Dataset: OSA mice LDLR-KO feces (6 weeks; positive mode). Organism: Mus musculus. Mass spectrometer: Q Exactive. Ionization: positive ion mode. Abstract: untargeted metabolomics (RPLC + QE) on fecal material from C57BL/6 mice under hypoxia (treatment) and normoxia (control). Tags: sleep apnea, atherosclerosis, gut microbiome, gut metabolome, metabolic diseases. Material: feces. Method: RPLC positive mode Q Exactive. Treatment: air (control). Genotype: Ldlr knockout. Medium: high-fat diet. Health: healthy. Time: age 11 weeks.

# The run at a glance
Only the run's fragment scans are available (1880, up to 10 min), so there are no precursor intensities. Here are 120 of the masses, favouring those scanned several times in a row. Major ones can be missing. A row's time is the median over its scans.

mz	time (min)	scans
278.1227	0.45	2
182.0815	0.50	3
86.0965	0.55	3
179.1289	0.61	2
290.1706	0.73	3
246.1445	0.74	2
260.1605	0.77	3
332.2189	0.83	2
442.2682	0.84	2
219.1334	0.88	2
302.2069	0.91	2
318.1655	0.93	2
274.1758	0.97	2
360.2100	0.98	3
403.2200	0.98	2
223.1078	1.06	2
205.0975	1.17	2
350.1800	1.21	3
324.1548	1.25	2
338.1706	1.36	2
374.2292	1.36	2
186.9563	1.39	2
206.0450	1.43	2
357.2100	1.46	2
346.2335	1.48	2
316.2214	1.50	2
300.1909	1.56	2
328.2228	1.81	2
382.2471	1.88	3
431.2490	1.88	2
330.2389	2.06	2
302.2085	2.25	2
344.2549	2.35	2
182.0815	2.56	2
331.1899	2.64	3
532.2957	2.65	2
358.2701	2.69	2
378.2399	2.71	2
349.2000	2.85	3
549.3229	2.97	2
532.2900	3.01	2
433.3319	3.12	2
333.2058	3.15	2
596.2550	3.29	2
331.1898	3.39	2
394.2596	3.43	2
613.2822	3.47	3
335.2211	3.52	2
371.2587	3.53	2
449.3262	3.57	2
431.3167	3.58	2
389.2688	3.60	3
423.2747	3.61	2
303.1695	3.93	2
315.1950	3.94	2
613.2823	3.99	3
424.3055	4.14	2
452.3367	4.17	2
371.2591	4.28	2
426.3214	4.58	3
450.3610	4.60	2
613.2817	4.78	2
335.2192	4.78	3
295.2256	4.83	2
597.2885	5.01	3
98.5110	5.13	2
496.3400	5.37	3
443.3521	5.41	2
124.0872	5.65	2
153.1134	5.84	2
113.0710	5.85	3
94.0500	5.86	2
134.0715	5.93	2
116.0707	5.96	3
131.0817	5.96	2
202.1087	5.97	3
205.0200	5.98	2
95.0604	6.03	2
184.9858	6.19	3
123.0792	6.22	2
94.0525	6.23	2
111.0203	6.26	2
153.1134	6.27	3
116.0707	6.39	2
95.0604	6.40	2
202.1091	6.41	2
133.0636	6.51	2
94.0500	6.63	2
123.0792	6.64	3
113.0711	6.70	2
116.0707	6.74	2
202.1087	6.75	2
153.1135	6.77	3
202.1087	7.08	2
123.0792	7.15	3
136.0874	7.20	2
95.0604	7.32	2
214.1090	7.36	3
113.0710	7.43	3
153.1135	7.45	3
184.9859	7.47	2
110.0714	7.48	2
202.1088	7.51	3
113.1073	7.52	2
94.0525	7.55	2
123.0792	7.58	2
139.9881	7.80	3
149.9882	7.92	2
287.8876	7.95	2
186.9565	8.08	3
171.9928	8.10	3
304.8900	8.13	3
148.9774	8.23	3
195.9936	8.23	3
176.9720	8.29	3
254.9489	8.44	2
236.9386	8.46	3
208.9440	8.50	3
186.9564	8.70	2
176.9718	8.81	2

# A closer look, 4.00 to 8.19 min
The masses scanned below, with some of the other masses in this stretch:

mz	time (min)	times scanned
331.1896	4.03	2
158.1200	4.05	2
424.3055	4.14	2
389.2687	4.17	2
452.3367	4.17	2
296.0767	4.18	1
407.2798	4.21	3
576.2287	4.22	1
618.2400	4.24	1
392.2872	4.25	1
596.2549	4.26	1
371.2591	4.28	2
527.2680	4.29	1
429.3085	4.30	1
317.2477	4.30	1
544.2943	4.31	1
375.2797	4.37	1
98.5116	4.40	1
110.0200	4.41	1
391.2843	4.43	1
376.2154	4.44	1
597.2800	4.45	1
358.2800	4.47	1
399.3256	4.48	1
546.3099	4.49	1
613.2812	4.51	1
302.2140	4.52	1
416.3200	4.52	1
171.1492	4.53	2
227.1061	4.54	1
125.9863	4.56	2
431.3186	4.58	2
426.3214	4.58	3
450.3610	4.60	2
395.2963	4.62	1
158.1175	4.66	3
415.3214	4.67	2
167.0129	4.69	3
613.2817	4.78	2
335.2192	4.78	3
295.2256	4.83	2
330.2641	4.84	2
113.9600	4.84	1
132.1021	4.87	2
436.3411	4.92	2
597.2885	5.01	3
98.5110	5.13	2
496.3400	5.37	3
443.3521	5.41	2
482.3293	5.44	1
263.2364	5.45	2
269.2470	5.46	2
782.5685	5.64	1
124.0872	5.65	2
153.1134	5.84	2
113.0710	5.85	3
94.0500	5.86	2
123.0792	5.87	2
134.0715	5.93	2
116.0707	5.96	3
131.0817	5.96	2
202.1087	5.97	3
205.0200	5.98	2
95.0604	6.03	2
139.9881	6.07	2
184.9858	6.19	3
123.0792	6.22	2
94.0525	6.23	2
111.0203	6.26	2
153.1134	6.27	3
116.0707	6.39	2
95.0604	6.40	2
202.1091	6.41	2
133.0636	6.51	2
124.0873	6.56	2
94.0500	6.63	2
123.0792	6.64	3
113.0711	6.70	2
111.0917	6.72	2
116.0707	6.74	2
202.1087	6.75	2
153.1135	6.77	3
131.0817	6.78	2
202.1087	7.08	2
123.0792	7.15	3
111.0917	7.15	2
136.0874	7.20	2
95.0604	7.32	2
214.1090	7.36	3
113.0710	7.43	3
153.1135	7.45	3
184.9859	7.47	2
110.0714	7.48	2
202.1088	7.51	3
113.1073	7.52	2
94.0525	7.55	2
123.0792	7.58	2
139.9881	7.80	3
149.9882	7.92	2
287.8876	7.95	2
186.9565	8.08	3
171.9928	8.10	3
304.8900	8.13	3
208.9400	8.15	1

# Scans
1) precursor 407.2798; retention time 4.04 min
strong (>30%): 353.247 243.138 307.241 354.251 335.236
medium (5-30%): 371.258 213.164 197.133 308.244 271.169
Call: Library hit: 3-alpha-7-beta-12-keto; C24H38O5; [M+H]+; CC(CCC(=O)O)C1CCC2C3C(O)CC4CC(O)CCC4(C)C3CC(=O)C12C. (Lipids and lipid-like molecules / Steroids and steroid derivatives).
Fragment ions: 197.133 = C15H17+; 213.164 = C16H21+ (C8H18O5 lost); 307.241 = C23H31+; 335.236 = C24H31O+; 353.247 = C24H33O2+ (3 H2O lost); 371.258 = C24H35O3+ (2 H2O lost)

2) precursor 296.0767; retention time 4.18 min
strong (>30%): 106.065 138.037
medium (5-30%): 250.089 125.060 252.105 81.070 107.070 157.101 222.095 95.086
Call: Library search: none. Formula candidates: C14H18NO2S2+, score 0.20. Fragments with one fitting formula: 106.065 C7H8N+, 95.086 C7H11+, 81.070 C6H9+.

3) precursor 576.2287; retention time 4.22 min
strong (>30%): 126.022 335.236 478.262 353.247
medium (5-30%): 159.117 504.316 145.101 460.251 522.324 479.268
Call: Best ion formula, uncertain: C26H42NO9S2+. Confidence 0.85. Likely class: Steroids and steroid derivatives.
Fragment ions: 126.022 = C2H8NO3S+; 145.101 = C11H13+; 159.117 = C12H15+; 335.236 = C24H31O+; 353.247 = C24H33O2+; 460.251 = C22H38NO9+ (C4H4S2 lost); 478.262 = C26H40NO5S+ (H2O4S lost)

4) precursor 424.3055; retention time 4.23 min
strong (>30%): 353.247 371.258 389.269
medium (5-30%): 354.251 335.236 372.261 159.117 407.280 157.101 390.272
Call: Elutes with scan 1, and the two masses fit one molecule, C24H38O5, as [M+H]+ there and [M+NH4]+ here. From this scan alone: Likely CC(CCC(=O)O)C1CCC2C3C(=O)C(O)C4CC(O)CCC4(C)C3CCC12C or a close isomer (C24H38O5, [M+NH4]+). Confidence 0.73.
Structure candidates for C24H38O5 [M+NH4]+, most likely first: CC(CCC(=O)O)C1CCC2C3C(=O)C(O)C4CC(O)CCC4(C)C3CCC12C (0.14); not listed (0.86)
Fragment ions: 157.101 = C12H13+; 159.117 = C12H15+; 335.236 = C24H31O+; 353.247 = C24H33O2+; 371.258 = C24H35O3+ (2 H2O + NH3 lost); 389.269 = C24H37O4+ (H2O + NH3 lost); 407.280 = C24H39O5+ (NH3 lost)

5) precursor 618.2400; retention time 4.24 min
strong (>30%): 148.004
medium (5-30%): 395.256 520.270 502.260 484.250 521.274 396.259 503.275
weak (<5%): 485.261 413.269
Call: Tentatively 3-Sulfocholyltaurine, CC(CCC(=O)NCCS(=O)(=O)O)C1CCC2C3C(O)CC4CC(OS(=O)(=O)O)CCC4(C)C3CC(O)C12C or a related isomer (C26H45NO10S2, [M+Na]+). Confidence 0.52. Likely class: Steroids and steroid derivatives.
Structure candidates for C26H45NO10S2 [M+Na]+, most likely first: 3-Sulfocholyltaurine, CC(CCC(=O)NCCS(=O)(=O)O)C1CCC2C3C(O)CC4CC(OS(=O)(=O)O)CCC4(C)C3CC(O)C12C (0.14); CC(CCC(=O)NCCS(=O)(=O)O)C1CCC2C3C(OS(=O)(=O)O)CC4CC(O)CCC4(C)C3CC(O)C12C (0.09); CC(CCC(=O)NCCS(=O)(=O)O)C1CCC2C3C(OS(=O)(=O)O)C(O)C4CC(O)CCC4(C)C3CCC12C (0.07); not listed (0.70)
Fragment ions: 520.270 = C26H43NNaO6S+ (H2O4S lost)

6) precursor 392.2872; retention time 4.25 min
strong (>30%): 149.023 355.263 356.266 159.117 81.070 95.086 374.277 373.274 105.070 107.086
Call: Likely formula C24H38O4 ([M+H]+, ion C24H39O4+). Confidence 0.75. Likely class: Steroids and steroid derivatives. What was isolated is the M+1 isotope of that ion.

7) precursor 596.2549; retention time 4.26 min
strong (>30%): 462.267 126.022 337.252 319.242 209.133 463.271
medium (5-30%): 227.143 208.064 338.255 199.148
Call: Elutes with scan 5, and the two masses fit one molecule, C26H45NO10S2, as [M+Na]+ there and [M+H]+ here. Tentatively 3-Sulfocholyltaurine, CC(CCC(=O)NCCS(=O)(=O)O)C1CCC2C3C(O)CC4CC(OS(=O)(=O)O)CCC4(C)C3CC(O)C12C or a related isomer (C26H45NO10S2, [M+H]+). Confidence 0.52. Likely class: Steroids and steroid derivatives.
Structure candidates for C26H45NO10S2 [M+H]+, most likely first: 3-Sulfocholyltaurine, CC(CCC(=O)NCCS(=O)(=O)O)C1CCC2C3C(O)CC4CC(OS(=O)(=O)O)CCC4(C)C3CC(O)C12C (0.40); CC(CCC(=O)NCCS(=O)(=O)O)C1CCC2C3C(OS(=O)(=O)O)CC4CC(O)CCC4(C)C3CC(O)C12C (0.13); CC(CCC(=O)NCCS(=O)(=O)O)C1CCC2C3C(OS(=O)(=O)O)C(O)C4CC(O)CCC4(C)C3CCC12C (0.06); not listed (0.41)
Fragment ions: 126.022 = C2H8NO3S+; 199.148 = C15H19+; 208.064 = C7H14NO4S+; 209.133 = C16H17+; 227.143 = C16H19O+; 319.242 = C24H31+; 337.252 = C24H33O+; 462.267 = C22H40NO9+ (C4H6OS2 lost)

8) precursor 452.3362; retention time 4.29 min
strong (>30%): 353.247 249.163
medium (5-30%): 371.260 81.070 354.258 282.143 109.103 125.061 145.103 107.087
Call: Ion formula C26H46NO5+; adduct and structure open. A better scan would help confirm this.

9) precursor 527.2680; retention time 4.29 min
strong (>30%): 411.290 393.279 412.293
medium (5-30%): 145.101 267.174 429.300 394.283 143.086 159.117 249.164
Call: Likely formula C27H42O8S ([M+H]+, ion C27H43O8S+). Confidence 0.76. Likely class: Steroids and steroid derivatives.
Fragment ions: 143.086 = C11H11+; 145.101 = C11H13+; 159.117 = C12H15+; 249.164 = C19H21+; 267.174 = C19H23O+; 429.300 = C27H41O4+ (H2O4S lost)

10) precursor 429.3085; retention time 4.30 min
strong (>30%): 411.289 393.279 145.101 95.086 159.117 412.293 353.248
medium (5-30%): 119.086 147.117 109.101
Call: Best ion formula, uncertain: C21H41N4O5+. This spectrum alone may not be enough to confirm it. Confidence 0.55.
Fragment ions: 95.086 = C7H11+; 109.101 = C8H13+; 119.086 = C9H11+; 145.101 = C11H13+; 147.117 = C11H15+; 159.117 = C12H15+

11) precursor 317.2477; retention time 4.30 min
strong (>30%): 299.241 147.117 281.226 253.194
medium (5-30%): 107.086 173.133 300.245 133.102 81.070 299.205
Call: Likely formula C21H32O2 ([M+H]+, ion C21H33O2+). Confidence 0.71.
Structure candidates for C21H32O2 [M+H]+, most likely first: 5beta-pregnan-3,20-dione, CC(=O)C1CCC2C3CCC4CC(=O)CCC4(C)C3CCC12C (0.40); CC12CCC(O)CC1=CCC1C2CCC2(C)C1CCC21CCO1 (0.13); not listed (0.47)
Fragment ions: 81.070 = C6H9+; 107.086 = C8H11+; 133.102 = C10H13+ (C11H20O2 lost); 147.117 = C11H15+ (C10H18O2 lost); 173.133 = C13H17+ (C8H16O2 lost); 253.194 = C19H25+; 281.226 = C21H29+ (2 H2O lost)

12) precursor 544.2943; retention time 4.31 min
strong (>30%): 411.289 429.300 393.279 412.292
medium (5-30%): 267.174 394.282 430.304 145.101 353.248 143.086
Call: Elutes with scan 9, and together they fit one molecule, C27H42O8S, as [M+H]+ there and [M+NH4]+ here. That would make the ion C27H46NO8S+.

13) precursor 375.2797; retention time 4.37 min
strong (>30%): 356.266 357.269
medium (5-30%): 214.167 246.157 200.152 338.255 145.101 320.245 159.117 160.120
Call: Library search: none. No formula scored well. Fragments with one fitting formula: 159.117 C12H15+, 145.101 C11H13+.

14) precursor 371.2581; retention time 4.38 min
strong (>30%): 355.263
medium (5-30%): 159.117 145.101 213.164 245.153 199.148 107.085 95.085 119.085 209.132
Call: This mass peaks at the same time as that of scan 1, and together they fit one molecule, C24H38O5, as [M+H]+ there and [M+H-2H2O]+ here. That would make the ion C24H35O3+.
Fragment ions: 95.085 = C7H11+; 107.085 = C8H11+; 119.085 = C9H11+; 145.101 = C11H13+; 159.117 = C12H15+; 199.148 = C15H19+ (C9H16O3 lost); 209.132 = C16H17+ (C8H18O3 lost); 213.164 = C16H21+ (C8H14O3 lost); 245.153 = C16H21O2+ (C8H14O lost)

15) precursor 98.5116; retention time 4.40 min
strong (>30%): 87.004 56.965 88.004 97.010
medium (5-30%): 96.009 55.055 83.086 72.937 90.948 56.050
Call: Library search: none. No formula scored well.

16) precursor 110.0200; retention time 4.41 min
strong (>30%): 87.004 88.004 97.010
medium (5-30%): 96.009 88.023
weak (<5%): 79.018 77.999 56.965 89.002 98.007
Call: Likely inorganic or metal-containing ion. Confidence 0.91.

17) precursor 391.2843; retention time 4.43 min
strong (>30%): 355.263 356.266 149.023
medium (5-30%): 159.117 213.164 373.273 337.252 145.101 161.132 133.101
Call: Likely cholic acid, CC(CCC(=O)O)C1CCC2C3C(O)CC4CC(O)CCC4(C)C3CC(O)C12C or a close isomer (C24H40O5, [M+H-H2O]+). Confidence 0.75. Likely class: Steroids and steroid derivatives.
Structure candidates, most likely first: cholic acid, CC(CCC(=O)O)C1CCC2C3C(O)CC4CC(O)CCC4(C)C3CC(O)C12C as [M+H-H2O]+ (0.35); CC(CCC(=O)O)C1CCC2C3CCC4CC(O)CCC4(C)C34OC4CC12C as [M+H]+ (0.04); 3beta-Hydroxy-11-oxo-5beta-cholan-24-oic Acid, CC(CCC(=O)O)C1CCC2C3CCC4CC(O)CCC4(C)C3C(=O)CC12C as [M+H]+ (0.04); CC(CCC(=O)O)C1CCC2C3C(O)CC4CC(O)CCC4(C)C3C(O)CC12C as [M+H-H2O]+ (0.04); 3alpha,12alpha,15alpha-Trihydroxy-5beta-cholan-24-oic Acid, CC(CCC(=O)O)C1CC(O)C2C3CCC4CC(O)CCC4(C)C3CC(O)C12C as [M+H-H2O]+ (0.04); not listed (0.49)
Fragment ions: 133.101 = C10H13+; 145.101 = C11H13+; 149.023 = C8H5O3+; 159.117 = C12H15+; 161.132 = C12H17+; 213.164 = C16H21+ (C8H18O4 lost); 337.252 = C24H33O+ (3 H2O lost); 355.263 = C24H35O2+ (2 H2O lost); 373.273 = C24H37O3+ (H2O lost)

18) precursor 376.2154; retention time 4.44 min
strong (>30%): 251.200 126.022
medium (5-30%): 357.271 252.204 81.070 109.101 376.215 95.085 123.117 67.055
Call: A weak lead: FA 16:2;O amide of taurine, C18H33NO5S, [M+H]+. Confidence 0.62.
Fragment ions: 67.055 = C5H7+; 81.070 = C6H9+; 95.085 = C7H11+; 109.101 = C8H13+; 123.117 = C9H15+; 126.022 = C2H8NO3S+; 251.200 = C16H27O2+ (C2H7NO3S lost); 376.215 = precursor

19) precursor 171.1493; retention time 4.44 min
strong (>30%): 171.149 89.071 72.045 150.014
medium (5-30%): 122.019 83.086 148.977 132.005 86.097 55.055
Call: Tentatively 3-Cyclohexyl-1,1-dimethylurea, CN(C)C(=O)NC1CCCCC1 (C9H18N2O, [M+H]+). Confidence 0.62.
Structure candidates for C9H18N2O [M+H]+, most likely first: 3-Cyclohexyl-1,1-dimethylurea, CN(C)C(=O)NC1CCCCC1 (0.62); not listed (0.38)
Fragment ions: 55.055 = C4H7+ (C5H12N2O lost); 72.045 = C3H6NO+ (C6H13N lost); 83.086 = C6H11+ (C3H8N2O lost); 86.097 = C5H12N+ (C4H7NO lost); 89.071 = C3H9N2O+ (C6H10 lost); 171.149 = precursor

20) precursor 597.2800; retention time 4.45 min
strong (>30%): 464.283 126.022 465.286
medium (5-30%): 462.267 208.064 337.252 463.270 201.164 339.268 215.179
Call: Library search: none. No formula scored well.

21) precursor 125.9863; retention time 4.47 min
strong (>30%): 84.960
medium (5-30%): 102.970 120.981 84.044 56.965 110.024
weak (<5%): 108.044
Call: Likely calcium adduct ion: CaC3H4NO2+. Confidence 0.65.

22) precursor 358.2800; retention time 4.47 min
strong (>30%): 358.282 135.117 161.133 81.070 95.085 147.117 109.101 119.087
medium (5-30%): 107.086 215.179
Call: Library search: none. No formula scored well. Fragments with one fitting formula: 147.117 C11H15+, 135.117 C10H15+, 109.101 C8H13+, 107.086 C8H11+, 95.085 C7H11+, 81.070 C6H9+.

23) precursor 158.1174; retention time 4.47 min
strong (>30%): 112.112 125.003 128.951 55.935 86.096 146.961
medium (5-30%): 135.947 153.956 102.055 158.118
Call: Likely formula C8H15NO2 ([M+H]+, ion C8H16NO2+). Much of the strong signal is not assigned to this ion.

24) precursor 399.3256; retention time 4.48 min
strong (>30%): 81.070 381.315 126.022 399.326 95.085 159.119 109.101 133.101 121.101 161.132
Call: Ion formula C27H43O2+; adduct and structure open. Confidence 0.97. Likely class: Steroids and steroid derivatives. A better scan would help confirm this.
Structure candidates, most likely first: 24-keto-25dehydrocholesterol, C=C(C)C(=O)CCC(C)C1CCC2C3CC=C4CC(O)CCC4(C)C3CCC12C as [M+H]+ (0.06); Secalciferol, C=C1CCC(O)CC1=CC=C1CCCC2(C)C1CCC2C(C)CCC(O)C(C)(C)O as [M+H-H2O]+ (0.05); 7alpha,25,27-trihydroxycholesterol, CC(CCCC(C)(O)CO)C1CCC2C3C(O)C=C4CC(O)CCC4(C)C3CCC12C as [M+H-2H2O]+ (0.05); CC(CCCC(C)C(O)(O)O)C1CCC2C3CC=C4CC(O)CCC4(C)C3CCC12C as [M+H-2H2O]+ (0.03); not listed (0.81)
Fragment ions: 81.070 = C6H9+; 95.085 = C7H11+; 109.101 = C8H13+; 121.101 = C9H13+; 133.101 = C10H13+; 161.132 = C12H17+; 381.315 = C27H41O+ (H2O lost); 399.326 = precursor

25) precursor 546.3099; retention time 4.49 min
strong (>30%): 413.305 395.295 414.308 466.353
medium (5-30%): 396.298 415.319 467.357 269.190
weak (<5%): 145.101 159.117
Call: Best ion formula, uncertain: C27H48NO8S+. A better scan would help confirm this.

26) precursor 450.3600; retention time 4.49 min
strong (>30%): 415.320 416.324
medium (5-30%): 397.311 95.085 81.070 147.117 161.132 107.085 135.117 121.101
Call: Likely formula C27H44O4 ([M+NH4]+, ion C27H48NO4+). Confidence 0.80. Likely class: Steroids and steroid derivatives.
Fragment ions: 81.070 = C6H9+; 95.085 = C7H11+; 107.085 = C8H11+; 121.101 = C9H13+; 135.117 = C10H15+; 147.117 = C11H15+; 161.132 = C12H17+; 397.311 = C27H41O2+ (2 H2O + NH3 lost); 415.320 = C27H43O3+ (H2O + NH3 lost)

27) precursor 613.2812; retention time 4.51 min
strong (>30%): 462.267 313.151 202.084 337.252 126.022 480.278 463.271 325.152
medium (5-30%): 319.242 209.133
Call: Tentatively 3-Sulfocholyltaurine, CC(CCC(=O)NCCS(=O)(=O)O)C1CCC2C3C(O)CC4CC(OS(=O)(=O)O)CCC4(C)C3CC(O)C12C or a related isomer (C26H45NO10S2, [M+NH4]+). Confidence 0.51.
Structure candidates for C26H45NO10S2 [M+NH4]+, most likely first: 3-Sulfocholyltaurine, CC(CCC(=O)NCCS(=O)(=O)O)C1CCC2C3C(O)CC4CC(OS(=O)(=O)O)CCC4(C)C3CC(O)C12C (0.16); CC(CCC(=O)NCCS(=O)(=O)O)C1CCC2C3C(OS(=O)(=O)O)CC4CC(O)CCC4(C)C3CC(O)C12C (0.04); not listed (0.80)
Fragment ions: 126.022 = C2H8NO3S+; 462.267 = C22H40NO9+ (C4H9NOS2 lost); 480.278 = C22H42NO10+ (C4H7NS2 lost)

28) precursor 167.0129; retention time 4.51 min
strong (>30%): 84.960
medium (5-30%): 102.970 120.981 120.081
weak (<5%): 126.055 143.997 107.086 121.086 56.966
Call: Likely inorganic or metal-containing ion. Confidence 0.80.

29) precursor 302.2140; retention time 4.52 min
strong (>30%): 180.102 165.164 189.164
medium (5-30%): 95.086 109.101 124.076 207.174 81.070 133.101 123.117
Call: Best ion formula, uncertain: C16H32NO2S+. A better scan would help confirm this. Confidence 0.77.
Fragment ions: 81.070 = C6H9+; 95.086 = C7H11+; 109.101 = C8H13+ (C8H19NO2S lost); 123.117 = C9H15+ (C7H17NO2S lost); 124.076 = C7H10NO+; 133.101 = C10H13+; 165.164 = C12H21+ (C4H11NO2S lost); 189.164 = C14H21+; 207.174 = C14H23O+

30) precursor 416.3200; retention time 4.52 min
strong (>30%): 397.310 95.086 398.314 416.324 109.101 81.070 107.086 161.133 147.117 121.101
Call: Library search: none. No formula scored well. Fragments with one fitting formula: 161.133 C12H17+, 147.117 C11H15+, 121.101 C9H13+, 109.101 C8H13+, 107.086 C8H11+, 95.086 C7H11+, 81.070 C6H9+.

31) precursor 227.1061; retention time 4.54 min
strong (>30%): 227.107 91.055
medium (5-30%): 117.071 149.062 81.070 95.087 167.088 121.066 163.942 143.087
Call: Ion formula C15H15O2+; adduct and structure open. A better scan would help confirm this.

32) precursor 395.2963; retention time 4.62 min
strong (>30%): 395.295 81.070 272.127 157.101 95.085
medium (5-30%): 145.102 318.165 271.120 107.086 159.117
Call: Best ion formula, uncertain: C27H39O2+. A better scan would help confirm this.

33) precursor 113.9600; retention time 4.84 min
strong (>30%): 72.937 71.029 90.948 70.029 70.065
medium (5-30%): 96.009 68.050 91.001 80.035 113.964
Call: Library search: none. No formula scored well.

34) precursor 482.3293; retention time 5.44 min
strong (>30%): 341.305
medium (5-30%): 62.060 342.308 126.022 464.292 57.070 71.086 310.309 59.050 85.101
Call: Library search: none. No formula scored well. Fragments with one fitting formula: 85.101 C6H13+, 71.086 C5H11+, 62.060 C2H8NO+, 59.050 C3H7O+, 57.070 C4H9+.

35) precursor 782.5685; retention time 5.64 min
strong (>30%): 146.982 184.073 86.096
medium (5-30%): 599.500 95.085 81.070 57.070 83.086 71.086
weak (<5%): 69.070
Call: Likely formula C42H82NO8P ([M+Na]+, ion C42H82NNaO8P+). Confidence 0.74. Likely class: Glycerophospholipids.
Fragment ions: 57.070 = C4H9+; 69.070 = C5H9+; 71.086 = C5H11+; 81.070 = C6H9+; 83.086 = C6H11+; 86.096 = C5H12N+; 95.085 = C7H11+; 146.982 = C2H5NaO4P+

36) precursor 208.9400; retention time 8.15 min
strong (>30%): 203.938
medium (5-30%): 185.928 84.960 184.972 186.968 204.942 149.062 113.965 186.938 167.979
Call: Likely inorganic or metal-containing ion. Confidence 0.80.

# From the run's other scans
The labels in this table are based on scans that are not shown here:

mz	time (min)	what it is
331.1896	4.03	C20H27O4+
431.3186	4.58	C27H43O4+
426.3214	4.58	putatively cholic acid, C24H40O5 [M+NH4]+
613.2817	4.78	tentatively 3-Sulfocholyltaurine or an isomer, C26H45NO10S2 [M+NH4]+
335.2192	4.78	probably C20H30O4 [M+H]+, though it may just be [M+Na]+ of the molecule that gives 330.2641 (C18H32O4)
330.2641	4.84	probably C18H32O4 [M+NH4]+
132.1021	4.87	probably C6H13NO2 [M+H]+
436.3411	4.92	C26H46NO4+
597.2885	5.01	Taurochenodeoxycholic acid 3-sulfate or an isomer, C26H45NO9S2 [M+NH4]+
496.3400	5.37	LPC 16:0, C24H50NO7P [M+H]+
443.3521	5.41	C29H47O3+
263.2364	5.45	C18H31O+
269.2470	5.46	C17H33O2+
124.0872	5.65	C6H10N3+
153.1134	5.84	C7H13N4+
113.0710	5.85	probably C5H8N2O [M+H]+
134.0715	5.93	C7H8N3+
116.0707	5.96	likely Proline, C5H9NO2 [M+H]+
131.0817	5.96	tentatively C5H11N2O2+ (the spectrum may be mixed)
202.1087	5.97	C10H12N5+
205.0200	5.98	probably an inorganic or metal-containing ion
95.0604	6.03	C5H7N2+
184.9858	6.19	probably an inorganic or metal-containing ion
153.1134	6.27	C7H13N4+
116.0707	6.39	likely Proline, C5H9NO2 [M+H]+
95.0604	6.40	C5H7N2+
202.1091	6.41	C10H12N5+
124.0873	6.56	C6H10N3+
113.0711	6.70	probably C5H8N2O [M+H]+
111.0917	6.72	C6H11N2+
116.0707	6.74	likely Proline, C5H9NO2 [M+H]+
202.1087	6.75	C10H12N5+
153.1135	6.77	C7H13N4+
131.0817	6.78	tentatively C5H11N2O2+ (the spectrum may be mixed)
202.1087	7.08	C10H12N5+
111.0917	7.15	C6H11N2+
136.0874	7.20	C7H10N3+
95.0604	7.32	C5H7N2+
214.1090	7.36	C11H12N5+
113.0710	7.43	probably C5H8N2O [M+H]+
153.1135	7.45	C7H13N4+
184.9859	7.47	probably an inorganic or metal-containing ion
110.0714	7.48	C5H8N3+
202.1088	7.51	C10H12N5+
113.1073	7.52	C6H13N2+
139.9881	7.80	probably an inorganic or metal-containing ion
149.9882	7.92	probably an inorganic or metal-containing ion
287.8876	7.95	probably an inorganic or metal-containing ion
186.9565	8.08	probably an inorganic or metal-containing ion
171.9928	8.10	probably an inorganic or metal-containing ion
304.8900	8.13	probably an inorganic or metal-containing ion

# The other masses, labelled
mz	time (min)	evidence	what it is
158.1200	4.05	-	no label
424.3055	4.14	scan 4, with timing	likely CC(CCC(=O)O)C1CCC2C3C(=O)C(O)C4CC(O)CCC4(C)C3CCC12C or an isomer, C24H38O5 [M+NH4]+, though it may just be [M+NH4]+ of the molecule that gives 407.2798 (putatively 3-alpha-7-beta-12-keto)
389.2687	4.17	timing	probably [M+H-H2O]+ of the molecule that gives 407.2798 (putatively 3-alpha-7-beta-12-keto)
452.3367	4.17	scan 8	probably C26H46NO5+
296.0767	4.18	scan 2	no label
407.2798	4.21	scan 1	putatively 3-alpha-7-beta-12-keto, C24H38O5 [M+H]+
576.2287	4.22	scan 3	tentatively C26H42NO9S2+
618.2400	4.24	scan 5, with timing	probably [M+Na]+ of the molecule that gives 596.2549 (tentatively 3-Sulfocholyltaurine or an isomer)
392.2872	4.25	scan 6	perhaps an isotope peak of C24H39O4+
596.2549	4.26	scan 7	tentatively 3-Sulfocholyltaurine or an isomer, C26H45NO10S2 [M+H]+
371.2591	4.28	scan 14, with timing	probably [M+H-2H2O]+ of the molecule that gives 407.2798 (putatively 3-alpha-7-beta-12-keto)
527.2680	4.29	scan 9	probably C27H42O8S [M+H]+
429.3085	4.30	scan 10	tentatively C21H41N4O5+
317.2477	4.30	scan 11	probably C21H32O2 [M+H]+
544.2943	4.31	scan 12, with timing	probably [M+NH4]+ of the molecule that gives 527.2680 (C27H42O8S)
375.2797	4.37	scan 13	no label
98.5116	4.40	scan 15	no label
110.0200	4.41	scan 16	probably an inorganic or metal-containing ion
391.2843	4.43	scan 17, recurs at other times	likely cholic acid or an isomer, C24H40O5 [M+H-H2O]+ (perhaps background, or a peak's tail)
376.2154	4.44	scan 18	tentatively FA 16:2;O amide of taurine, C18H33NO5S [M+H]+
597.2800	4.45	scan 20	no label
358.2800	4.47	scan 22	no label
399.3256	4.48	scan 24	probably C27H43O2+
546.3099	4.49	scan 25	tentatively C27H48NO8S+
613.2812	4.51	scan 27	tentatively 3-Sulfocholyltaurine or an isomer, C26H45NO10S2 [M+NH4]+
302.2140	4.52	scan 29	tentatively C16H32NO2S+
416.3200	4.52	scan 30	no label
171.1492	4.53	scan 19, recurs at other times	tentatively 3-Cyclohexyl-1,1-dimethylurea, C9H18N2O [M+H]+ (perhaps background, or a peak's tail)
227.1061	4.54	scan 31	probably C15H15O2+
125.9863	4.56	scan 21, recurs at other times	probably a calcium adduct ion (perhaps background, or a peak's tail)
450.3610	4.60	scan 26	probably C27H44O4 [M+NH4]+
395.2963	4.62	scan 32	tentatively C27H39O2+
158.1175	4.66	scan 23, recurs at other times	probably C8H15NO2 [M+H]+ (the spectrum may be mixed) (perhaps background, or a peak's tail)
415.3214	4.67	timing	probably [M+H-H2O]+ of the molecule that gives 450.3610 (C27H44O4)
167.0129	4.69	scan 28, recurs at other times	probably an inorganic or metal-containing ion (perhaps background, or a peak's tail)
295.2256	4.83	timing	probably [M+H-H2O]+ of the molecule that gives 330.2641 (C18H32O4)
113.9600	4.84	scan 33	no label
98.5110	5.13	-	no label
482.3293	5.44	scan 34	no label
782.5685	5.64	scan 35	probably C42H82NO8P [M+Na]+
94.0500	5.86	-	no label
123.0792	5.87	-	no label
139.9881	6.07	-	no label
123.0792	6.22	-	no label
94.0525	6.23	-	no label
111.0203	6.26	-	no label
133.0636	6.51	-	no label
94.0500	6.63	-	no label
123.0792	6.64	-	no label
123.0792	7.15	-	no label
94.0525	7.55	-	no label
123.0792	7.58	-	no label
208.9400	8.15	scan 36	probably an inorganic or metal-containing ion

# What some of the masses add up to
- At 4.21 min, 3 masses probably come from one molecule, putatively 3-alpha-7-beta-12-keto (C24H38O5): 407.2798 [M+H]+, 389.2687 [M+H-H2O]+ and 371.2591 [M+H-2H2O]+.
- At 4.26 min, 2 masses probably come from one molecule, tentatively 3-Sulfocholyltaurine or an isomer (C26H45NO10S2): 596.2549 [M+H]+ and 618.2400 [M+Na]+.
- At 4.29 min, 2 masses probably come from one molecule, C27H42O8S: 527.2680 [M+H]+ and 544.2943 [M+NH4]+.
- At 4.60 min, 2 masses probably come from one molecule, C27H44O4: 450.3610 [M+NH4]+ and 415.3214 [M+H-H2O]+.
- At 4.84 min, 2 masses probably come from one molecule, C18H32O4: 330.2641 [M+NH4]+ and 295.2256 [M+H-H2O]+.